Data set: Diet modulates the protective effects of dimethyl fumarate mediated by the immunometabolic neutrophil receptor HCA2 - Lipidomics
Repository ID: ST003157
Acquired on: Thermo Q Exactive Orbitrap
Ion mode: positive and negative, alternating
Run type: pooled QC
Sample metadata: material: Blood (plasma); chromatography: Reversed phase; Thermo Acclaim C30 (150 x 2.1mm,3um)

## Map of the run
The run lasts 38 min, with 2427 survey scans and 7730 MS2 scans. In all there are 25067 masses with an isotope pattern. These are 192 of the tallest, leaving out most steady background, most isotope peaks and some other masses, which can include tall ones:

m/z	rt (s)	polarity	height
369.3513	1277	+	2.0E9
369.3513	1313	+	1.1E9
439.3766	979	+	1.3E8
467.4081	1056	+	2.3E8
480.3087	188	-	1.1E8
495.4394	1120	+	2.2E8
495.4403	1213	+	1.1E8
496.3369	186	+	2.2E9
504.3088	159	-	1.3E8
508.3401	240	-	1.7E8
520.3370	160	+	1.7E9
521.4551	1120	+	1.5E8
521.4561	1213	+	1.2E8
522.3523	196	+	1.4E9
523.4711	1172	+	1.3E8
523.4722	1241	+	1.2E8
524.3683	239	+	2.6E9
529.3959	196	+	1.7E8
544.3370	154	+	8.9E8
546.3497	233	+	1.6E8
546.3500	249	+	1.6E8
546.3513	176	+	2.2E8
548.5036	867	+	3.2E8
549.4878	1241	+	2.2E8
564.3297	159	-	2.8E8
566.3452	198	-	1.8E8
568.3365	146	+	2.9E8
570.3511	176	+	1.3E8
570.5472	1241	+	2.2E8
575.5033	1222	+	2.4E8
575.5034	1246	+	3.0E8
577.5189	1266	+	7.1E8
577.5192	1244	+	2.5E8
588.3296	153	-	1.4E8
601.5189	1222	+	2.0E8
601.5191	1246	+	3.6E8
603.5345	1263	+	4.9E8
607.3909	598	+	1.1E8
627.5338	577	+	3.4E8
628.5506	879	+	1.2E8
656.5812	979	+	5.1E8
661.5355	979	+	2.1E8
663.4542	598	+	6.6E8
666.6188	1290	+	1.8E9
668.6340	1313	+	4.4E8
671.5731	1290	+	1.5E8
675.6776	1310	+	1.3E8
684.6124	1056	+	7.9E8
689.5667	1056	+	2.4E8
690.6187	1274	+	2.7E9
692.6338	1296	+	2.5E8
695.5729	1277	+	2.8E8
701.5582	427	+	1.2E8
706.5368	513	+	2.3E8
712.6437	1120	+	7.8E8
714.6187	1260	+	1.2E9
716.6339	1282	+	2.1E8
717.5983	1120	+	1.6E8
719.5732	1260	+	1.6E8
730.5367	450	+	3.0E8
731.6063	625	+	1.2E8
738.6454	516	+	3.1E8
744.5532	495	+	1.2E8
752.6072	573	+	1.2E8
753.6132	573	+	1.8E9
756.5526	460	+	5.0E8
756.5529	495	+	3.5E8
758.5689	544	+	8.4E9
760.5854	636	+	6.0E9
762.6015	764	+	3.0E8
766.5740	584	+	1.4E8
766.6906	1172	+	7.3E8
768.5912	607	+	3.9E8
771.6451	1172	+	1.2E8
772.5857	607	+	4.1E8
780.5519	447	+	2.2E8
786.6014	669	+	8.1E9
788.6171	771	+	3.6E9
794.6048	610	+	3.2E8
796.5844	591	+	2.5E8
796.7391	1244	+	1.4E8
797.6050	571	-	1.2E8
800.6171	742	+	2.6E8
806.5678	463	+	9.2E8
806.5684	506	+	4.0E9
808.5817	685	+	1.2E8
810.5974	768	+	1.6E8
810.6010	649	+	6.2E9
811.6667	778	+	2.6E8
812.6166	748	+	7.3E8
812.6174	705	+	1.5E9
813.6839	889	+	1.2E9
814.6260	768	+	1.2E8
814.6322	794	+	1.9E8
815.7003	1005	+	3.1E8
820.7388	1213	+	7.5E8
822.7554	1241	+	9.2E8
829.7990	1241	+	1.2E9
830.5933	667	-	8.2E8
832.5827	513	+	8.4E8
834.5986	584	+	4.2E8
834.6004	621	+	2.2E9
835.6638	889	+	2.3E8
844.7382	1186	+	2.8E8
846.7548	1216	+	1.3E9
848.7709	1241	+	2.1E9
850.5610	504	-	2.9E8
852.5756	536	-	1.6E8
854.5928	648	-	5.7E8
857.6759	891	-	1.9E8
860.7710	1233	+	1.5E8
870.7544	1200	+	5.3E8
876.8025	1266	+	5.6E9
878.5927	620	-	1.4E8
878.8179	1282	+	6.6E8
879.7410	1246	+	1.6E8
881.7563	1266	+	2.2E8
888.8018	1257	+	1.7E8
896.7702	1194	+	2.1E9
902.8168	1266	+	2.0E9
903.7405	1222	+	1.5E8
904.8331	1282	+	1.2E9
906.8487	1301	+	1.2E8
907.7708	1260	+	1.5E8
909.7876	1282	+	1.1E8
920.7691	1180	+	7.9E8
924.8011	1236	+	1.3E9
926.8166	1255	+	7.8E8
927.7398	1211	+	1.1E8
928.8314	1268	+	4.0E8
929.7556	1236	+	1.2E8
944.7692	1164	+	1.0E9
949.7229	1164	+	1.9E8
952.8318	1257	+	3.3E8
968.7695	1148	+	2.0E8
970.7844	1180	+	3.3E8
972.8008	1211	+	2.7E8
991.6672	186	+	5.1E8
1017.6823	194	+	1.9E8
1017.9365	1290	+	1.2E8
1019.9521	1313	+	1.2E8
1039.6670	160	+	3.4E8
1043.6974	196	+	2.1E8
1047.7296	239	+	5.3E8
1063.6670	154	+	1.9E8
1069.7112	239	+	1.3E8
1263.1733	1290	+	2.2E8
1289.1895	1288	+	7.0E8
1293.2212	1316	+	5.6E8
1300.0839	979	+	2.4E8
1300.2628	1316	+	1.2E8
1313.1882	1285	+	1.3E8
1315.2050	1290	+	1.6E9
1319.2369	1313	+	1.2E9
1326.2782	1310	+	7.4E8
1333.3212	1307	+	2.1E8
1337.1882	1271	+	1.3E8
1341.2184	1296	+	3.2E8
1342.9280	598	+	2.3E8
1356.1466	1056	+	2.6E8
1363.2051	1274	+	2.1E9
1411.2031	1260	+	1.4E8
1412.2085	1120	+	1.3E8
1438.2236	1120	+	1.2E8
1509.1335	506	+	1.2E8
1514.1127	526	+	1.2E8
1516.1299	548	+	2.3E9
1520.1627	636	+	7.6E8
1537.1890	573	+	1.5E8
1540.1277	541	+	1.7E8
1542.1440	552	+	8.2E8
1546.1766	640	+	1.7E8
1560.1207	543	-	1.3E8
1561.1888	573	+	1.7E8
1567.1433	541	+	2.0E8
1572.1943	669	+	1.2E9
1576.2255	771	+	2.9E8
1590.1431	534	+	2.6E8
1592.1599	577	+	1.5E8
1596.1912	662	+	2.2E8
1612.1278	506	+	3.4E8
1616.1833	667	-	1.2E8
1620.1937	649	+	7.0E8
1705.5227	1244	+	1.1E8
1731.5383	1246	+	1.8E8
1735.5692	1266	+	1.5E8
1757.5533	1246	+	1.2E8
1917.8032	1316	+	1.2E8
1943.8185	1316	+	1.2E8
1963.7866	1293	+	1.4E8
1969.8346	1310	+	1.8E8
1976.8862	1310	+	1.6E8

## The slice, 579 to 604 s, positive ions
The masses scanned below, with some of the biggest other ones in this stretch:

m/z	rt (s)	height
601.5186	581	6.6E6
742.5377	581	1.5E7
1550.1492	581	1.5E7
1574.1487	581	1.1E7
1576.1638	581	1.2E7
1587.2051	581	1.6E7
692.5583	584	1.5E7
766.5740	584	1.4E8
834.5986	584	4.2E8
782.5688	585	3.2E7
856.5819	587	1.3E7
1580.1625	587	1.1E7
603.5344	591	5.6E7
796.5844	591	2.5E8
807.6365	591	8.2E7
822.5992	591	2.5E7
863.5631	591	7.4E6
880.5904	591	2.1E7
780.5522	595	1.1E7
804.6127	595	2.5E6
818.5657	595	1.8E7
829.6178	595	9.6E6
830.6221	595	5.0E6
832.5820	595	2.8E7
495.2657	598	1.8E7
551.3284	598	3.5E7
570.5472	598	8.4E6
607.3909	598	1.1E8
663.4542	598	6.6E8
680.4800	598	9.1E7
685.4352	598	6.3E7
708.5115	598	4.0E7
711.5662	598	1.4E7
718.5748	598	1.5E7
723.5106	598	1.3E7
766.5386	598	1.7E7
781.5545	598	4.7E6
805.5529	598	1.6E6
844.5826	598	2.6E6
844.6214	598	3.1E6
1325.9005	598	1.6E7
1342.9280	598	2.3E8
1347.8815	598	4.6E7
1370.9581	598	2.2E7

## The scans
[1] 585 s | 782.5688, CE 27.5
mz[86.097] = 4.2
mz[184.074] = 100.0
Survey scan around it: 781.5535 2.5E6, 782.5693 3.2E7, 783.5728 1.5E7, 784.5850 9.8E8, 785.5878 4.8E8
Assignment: Ion C44H81NO8P+, likely [M+H]+ of C44H80NO8P; structure open. (p = 0.87). Class: Glycerophospholipids.
Assigned peaks:
  86.097: C5H12N+
  184.074: C5H15NO4P+

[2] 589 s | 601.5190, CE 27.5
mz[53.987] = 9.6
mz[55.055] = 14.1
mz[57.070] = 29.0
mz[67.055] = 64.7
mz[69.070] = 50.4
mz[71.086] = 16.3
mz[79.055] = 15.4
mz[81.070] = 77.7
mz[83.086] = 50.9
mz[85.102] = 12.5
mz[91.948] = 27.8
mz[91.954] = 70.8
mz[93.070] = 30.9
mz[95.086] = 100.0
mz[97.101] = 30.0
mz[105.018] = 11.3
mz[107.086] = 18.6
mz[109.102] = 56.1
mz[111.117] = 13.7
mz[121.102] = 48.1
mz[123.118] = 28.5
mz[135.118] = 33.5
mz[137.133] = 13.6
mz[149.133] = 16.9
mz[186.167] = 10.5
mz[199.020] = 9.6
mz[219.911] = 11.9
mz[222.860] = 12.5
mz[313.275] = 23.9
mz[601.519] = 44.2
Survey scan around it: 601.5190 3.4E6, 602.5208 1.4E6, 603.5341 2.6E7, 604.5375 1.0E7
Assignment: Ion C39H69O4+, likely [M+H-H2O]+ of C39H70O5; structure open. (p = 0.87). Class: Glycerolipids.
Assigned peaks:
  55.055: C4H7+
  57.070: C4H9+
  67.055: C5H7+
  69.070: C5H9+
  71.086: C5H11+
  79.055: C6H7+
  81.070: C6H9+
  83.086: C6H11+
  85.102: C6H13+
  93.070: C7H9+
  95.086: C7H11+
  97.101: C7H13+
  105.018: C3H5O4+
  107.086: C8H11+
  109.102: C8H13+
  111.117: C8H15+
  121.102: C9H13+
  123.118: C9H15+
  135.118: C10H15+
  137.133: C10H17+
  149.133: C11H17+
  313.275: C19H37O3+
  601.519: C39H69O4+ (precursor)

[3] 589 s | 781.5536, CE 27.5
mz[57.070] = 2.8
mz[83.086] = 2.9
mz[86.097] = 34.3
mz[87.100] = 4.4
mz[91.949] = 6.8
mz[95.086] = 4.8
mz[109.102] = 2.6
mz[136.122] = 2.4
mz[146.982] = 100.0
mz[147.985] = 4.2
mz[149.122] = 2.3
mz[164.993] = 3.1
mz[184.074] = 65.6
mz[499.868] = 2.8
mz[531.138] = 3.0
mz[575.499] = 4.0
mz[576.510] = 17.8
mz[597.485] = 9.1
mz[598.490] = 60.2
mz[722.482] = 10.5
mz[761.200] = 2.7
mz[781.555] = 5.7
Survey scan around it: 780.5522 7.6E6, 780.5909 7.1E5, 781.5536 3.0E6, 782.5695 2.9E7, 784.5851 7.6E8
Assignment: Lipid PC 34:2 (C42H80NO8P, [M+Na]+); chains and positions are not fixed. The selected precursor is its M+1 isotope peak. (p = 0.91)

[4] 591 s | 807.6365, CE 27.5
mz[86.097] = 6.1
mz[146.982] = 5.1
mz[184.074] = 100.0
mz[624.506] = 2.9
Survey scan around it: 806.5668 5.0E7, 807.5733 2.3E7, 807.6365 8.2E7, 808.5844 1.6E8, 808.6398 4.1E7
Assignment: A weak lead: SM 42:5;O2, C47H87N2O6P, [M+H]+. (p = 0.68).
Assigned peaks:
  86.097: C5H12N+
  184.074: C5H15NO4P+

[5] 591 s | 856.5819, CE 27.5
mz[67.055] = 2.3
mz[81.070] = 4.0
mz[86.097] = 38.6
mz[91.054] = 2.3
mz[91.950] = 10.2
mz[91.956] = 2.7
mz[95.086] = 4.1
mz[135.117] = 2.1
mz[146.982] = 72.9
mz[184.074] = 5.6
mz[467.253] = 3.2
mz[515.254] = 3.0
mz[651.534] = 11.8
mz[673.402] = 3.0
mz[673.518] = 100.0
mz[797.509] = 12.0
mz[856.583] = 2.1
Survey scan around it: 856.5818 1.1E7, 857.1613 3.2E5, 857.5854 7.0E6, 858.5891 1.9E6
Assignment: Ion C48H84NNaO8P+, likely [M+Na]+ of C48H84NO8P; structure open. (p = 0.88). Class: Glycerophospholipids.
Assigned peaks:
  81.070: C6H9+
  86.097: C5H12N+
  95.086: C7H11+
  146.982: C2H5NaO4P+
  797.509: C45H75NaO8P+ loss of C3H9N
  856.583: C48H84NNaO8P+ (precursor)

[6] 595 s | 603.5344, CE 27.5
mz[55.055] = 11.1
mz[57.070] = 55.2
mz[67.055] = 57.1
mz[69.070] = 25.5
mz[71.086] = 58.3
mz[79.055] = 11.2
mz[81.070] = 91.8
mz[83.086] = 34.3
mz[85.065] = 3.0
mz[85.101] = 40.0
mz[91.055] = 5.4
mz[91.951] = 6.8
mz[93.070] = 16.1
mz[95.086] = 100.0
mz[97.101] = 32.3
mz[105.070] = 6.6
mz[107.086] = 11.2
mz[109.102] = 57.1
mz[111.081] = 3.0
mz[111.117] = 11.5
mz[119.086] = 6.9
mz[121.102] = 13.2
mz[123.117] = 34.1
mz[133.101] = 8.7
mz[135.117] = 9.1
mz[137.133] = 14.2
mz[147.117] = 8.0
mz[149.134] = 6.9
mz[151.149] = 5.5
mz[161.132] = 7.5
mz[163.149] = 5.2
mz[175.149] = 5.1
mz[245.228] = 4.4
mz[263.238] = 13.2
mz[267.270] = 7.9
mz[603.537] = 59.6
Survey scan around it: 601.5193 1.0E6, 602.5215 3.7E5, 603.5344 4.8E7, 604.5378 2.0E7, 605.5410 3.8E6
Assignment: Ion C39H71O4+, likely [M+H-H2O]+ of C39H72O5; structure open. (p = 0.86). Class: Glycerolipids.
Assigned peaks:
  55.055: C4H7+
  57.070: C4H9+
  67.055: C5H7+
  69.070: C5H9+
  71.086: C5H11+
  79.055: C6H7+
  81.070: C6H9+
  83.086: C6H11+
  85.101: C6H13+
  91.055: C7H7+
  93.070: C7H9+
  95.086: C7H11+
  97.101: C7H13+
  105.070: C8H9+
  107.086: C8H11+
  109.102: C8H13+
  111.117: C8H15+
  119.086: C9H11+
  121.102: C9H13+
  123.117: C9H15+
  133.101: C10H13+
  135.117: C10H15+
  137.133: C10H17+
  147.117: C11H15+
  149.134: C11H17+
  151.149: C11H19+
  161.132: C12H17+
  163.149: C12H19+
  175.149: C13H19+
  245.228: C18H29+
  263.238: C18H31O+
  267.270: C18H35O+
  603.537: C39H71O4+ (precursor)

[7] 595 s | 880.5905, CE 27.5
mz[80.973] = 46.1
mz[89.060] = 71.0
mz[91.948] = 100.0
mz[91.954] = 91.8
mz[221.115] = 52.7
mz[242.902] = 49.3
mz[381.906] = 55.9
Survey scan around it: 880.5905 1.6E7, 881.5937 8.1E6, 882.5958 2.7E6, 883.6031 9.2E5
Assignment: Tentative composition C45H87NO13P+. This scan alone may not settle the call. Much of the strong signal is not assigned to this ion.

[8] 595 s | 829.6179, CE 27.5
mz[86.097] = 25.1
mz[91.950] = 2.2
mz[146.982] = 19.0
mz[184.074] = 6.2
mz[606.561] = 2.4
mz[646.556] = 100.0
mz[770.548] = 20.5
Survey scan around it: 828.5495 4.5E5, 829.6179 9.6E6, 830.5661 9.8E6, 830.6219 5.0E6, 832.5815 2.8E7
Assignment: Comes out with scan 4, and together they fit one molecule, C47H87N2O6P, as [M+H]+ there and [M+Na]+ here. Lipid SM 42:5;O2 (C47H87N2O6P, [M+Na]+); chains and positions are not fixed. (p = 0.97).
Assigned peaks:
  86.097: C5H12N+
  146.982: C2H5NaO4P+
  770.548: C44H78NNaO6P+ loss of C3H9N

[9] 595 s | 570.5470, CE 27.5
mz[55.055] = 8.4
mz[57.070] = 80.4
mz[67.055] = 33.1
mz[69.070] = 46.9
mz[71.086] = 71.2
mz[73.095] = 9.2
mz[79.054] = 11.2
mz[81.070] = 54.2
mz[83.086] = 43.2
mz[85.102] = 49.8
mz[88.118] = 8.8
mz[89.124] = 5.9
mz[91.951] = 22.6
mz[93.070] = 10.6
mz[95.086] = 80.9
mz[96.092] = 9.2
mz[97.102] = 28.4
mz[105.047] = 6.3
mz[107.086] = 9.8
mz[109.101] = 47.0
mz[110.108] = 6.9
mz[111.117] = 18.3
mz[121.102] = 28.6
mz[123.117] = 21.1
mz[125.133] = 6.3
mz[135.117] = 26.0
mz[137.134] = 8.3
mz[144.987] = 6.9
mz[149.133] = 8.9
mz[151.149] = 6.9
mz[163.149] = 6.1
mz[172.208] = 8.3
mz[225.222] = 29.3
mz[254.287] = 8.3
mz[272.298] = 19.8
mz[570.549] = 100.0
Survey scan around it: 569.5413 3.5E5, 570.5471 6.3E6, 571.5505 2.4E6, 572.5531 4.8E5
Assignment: Formula candidates: C35H72NO4+ 0.81. Assuming C35H72NO4+: assigned ions: 272.298 C17H38NO+, 254.287 C17H36N+, 225.222 C15H29O+, 163.149 C12H19+, 151.149 C11H19+, 149.133 C11H17+, 137.134 C10H17+, 135.117 C10H15+, 125.133 C9H17+, 123.117 C9H15+, 121.102 C9H13+, 111.117 C8H15+, 109.101 C8H13+, 107.086 C8H11+, 97.102 C7H13+, 95.086 C7H11+, 93.070 C7H9+, 85.102 C6H13+, 83.086 C6H11+, 81.070 C6H9+, 79.054 C6H7+, 71.086 C5H11+, 69.070 C5H9+, 67.055 C5H7+, 57.070 C4H9+, 55.055 C4H7+.

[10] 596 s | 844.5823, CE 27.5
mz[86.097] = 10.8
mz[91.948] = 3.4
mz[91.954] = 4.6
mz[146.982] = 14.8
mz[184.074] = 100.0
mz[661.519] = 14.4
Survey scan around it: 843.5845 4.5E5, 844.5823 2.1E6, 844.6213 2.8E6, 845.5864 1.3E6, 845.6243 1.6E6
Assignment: Tentative composition C49H83NO8P+. The spectrum may be mixed.
Assigned peaks:
  86.097: C5H12N+
  184.074: C5H15NO4P+

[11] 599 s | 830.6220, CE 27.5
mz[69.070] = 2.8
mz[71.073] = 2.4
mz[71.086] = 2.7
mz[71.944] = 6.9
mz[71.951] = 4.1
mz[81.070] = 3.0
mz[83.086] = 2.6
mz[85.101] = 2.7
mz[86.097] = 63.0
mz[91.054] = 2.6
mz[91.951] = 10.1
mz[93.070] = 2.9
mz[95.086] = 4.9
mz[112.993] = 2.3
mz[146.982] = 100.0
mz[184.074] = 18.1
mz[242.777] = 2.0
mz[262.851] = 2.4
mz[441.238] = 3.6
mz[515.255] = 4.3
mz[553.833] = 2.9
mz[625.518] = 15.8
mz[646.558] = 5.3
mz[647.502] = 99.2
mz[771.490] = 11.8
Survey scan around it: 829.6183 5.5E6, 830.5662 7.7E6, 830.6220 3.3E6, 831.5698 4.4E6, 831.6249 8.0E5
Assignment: Lipid SM 42:5;O2 (C47H87N2O6P, [M+Na]+); chains and positions are not fixed. The selected precursor is its M+1 isotope peak. (p = 0.90) The spectrum may be mixed.

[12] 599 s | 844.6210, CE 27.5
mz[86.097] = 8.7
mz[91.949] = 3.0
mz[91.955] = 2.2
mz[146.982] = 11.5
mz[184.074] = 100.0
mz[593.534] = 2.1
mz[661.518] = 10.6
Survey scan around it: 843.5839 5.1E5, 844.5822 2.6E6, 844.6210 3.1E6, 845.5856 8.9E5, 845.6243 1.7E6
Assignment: Ion C50H87NO7P+, likely [M+H]+ of C50H86NO7P; structure open. (p = 0.88). Class: Glycerophospholipids.
Assigned peaks:
  86.097: C5H12N+
  184.074: C5H15NO4P+

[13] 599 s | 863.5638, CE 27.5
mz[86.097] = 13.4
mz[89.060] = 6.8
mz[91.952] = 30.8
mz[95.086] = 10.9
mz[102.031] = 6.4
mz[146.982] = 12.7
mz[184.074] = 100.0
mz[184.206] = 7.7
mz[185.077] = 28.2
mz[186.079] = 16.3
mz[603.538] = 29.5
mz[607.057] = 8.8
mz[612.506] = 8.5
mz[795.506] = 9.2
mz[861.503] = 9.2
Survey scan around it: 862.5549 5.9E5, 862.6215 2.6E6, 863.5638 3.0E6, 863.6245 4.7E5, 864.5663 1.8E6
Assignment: Fragments with one fitting formula: 95.086 C7H11+, 89.060 C4H9O2+, 86.097 C5H12N+.

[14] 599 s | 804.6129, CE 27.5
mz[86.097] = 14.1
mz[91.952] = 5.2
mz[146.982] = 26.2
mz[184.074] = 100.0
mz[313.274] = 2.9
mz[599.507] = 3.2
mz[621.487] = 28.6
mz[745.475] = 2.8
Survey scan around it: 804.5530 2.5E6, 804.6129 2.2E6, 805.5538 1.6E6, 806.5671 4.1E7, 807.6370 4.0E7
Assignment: Tentative composition C44H87NO9P+. (p = 0.79) Class: Glycerophospholipids. This scan alone may not settle the call. The spectrum may be mixed.
Assigned peaks:
  86.097: C5H12N+
  184.074: C5H15NO4P+
  621.487: C34H70O7P+ loss of C10H17NO2

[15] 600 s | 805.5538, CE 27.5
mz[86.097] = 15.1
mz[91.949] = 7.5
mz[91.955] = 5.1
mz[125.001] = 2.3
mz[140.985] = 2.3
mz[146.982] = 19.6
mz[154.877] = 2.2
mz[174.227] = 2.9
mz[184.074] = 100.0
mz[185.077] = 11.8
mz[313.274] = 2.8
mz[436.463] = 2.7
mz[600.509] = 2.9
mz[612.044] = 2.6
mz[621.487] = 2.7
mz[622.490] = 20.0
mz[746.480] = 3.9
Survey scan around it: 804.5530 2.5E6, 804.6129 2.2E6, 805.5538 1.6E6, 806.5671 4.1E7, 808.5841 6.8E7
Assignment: Probably PC 38:7, C46H78NO8P, as [M+H]+. The selected precursor is its M+1 isotope peak. (p = 0.81)

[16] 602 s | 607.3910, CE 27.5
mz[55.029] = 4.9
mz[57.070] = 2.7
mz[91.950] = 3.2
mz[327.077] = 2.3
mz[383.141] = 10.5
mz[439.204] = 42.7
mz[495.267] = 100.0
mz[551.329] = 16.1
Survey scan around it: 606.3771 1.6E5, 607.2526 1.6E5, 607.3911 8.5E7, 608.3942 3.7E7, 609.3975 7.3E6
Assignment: Ion C38H56O4P+, likely [M+H]+ of C38H55O4P; structure open. (p = 0.88). Class: Organic phosphoric acids and derivatives.
Assigned peaks:
  383.141: C22H24O4P+
  439.204: C26H32O4P+ loss of C12H24
  495.267: C30H40O4P+ loss of C8H16
  551.329: C34H48O4P+ loss of C4H8
Chance of each structure for C38H55O4P [M+H]+:
  CC(C)(C)c1ccc(OP(=O)(Oc2ccc(C(C)(C)C)cc2C(C)(C)C)Oc2ccc(C(C)(C)C)cc2C(C)(C)C)cc1 (in silico) 0.16
  (2-tert-butylphenyl) bis(2,4-ditert-butylphenyl) phosphate, CC(C)(C)c1ccc(OP(=O)(Oc2ccccc2C(C)(C)C)Oc2ccc(C(C)(C)C)cc2C(C)(C)C)c(C(C)(C)C)c1 0.04
  other 0.80

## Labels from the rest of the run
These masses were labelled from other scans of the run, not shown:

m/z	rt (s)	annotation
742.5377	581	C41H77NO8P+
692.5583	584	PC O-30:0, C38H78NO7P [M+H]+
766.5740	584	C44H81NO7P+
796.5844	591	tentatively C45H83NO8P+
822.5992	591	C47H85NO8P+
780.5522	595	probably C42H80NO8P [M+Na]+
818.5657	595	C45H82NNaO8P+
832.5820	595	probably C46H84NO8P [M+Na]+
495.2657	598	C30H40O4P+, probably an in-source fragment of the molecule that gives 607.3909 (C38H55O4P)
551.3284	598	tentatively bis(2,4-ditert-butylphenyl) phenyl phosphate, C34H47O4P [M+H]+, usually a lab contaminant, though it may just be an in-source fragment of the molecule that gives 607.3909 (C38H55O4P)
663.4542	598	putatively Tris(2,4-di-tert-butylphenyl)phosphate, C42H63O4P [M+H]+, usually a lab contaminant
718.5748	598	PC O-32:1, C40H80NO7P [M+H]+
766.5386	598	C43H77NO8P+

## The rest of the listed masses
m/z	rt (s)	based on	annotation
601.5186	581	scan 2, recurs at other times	probably C39H70O5 [M+H-H2O]+ (perhaps background, or a peak's tail)
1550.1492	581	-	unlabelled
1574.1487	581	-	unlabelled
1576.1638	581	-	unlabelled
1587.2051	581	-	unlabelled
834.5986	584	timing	probably [M+H]+ of the molecule that gives 856.5819 (C48H84NO8P)
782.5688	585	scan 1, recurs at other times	probably C44H80NO8P [M+H]+ (perhaps background, or a peak's tail)
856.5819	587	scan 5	probably C48H84NO8P [M+Na]+
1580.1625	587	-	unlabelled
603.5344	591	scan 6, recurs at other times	probably C39H72O5 [M+H-H2O]+ (perhaps background, or a peak's tail)
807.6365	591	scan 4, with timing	probably [M+H]+ of the molecule that gives 829.6178 (SM 42:5;O2)
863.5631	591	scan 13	unlabelled
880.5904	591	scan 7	tentatively C45H87NO13P+ (the spectrum may be mixed)
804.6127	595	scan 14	tentatively C44H87NO9P+ (the spectrum may be mixed)
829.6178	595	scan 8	SM 42:5;O2, C47H87N2O6P [M+Na]+
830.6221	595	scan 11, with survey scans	probably an isotope peak of 829.6178
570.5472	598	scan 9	unlabelled
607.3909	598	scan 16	probably C38H55O4P [M+H]+
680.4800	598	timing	probably [M+NH4]+ of the molecule that gives 663.4542 (putatively Tris(2,4-di-tert-butylphenyl)phosphate), usually a lab contaminant
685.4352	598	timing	probably [M+Na]+ of the molecule that gives 663.4542 (putatively Tris(2,4-di-tert-butylphenyl)phosphate), usually a lab contaminant
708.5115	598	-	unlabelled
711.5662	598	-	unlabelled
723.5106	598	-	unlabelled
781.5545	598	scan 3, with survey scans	probably an isotope peak of 780.5522
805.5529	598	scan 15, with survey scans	probably an isotope peak of 804.5530
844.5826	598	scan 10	tentatively C49H83NO8P+ (the spectrum may be mixed)
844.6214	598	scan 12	probably C50H86NO7P [M+H]+
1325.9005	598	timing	probably [2M+H]+ of the molecule that gives 663.4542 (putatively Tris(2,4-di-tert-butylphenyl)phosphate), usually a lab contaminant
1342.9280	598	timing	probably [2M+NH4]+ of the molecule that gives 663.4542 (putatively Tris(2,4-di-tert-butylphenyl)phosphate), usually a lab contaminant
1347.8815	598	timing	probably [2M+Na]+ of the molecule that gives 663.4542 (putatively Tris(2,4-di-tert-butylphenyl)phosphate), usually a lab contaminant
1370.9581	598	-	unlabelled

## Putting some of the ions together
- At 587 s, 2 masses probably come from one molecule, C48H84NO8P: 856.5819 [M+Na]+ and 834.5986 [M+H]+.
- At 595 s, 2 masses probably come from one molecule, SM 42:5;O2 (C47H87N2O6P): 829.6178 [M+Na]+ and 807.6365 [M+H]+.
- At 598 s, 6 masses probably come from one molecule, putatively Tris(2,4-di-tert-butylphenyl)phosphate (C42H63O4P), usually a lab contaminant: 663.4542 [M+H]+, 685.4352 [M+Na]+, 680.4800 [M+NH4]+, 1325.9005 [2M+H]+, 1347.8815 [2M+Na]+ and 1342.9280 [2M+NH4]+.
- At 598 s, 2 masses probably come from one molecule, C38H55O4P: 607.3909 [M+H]+ and 495.2657 fragment.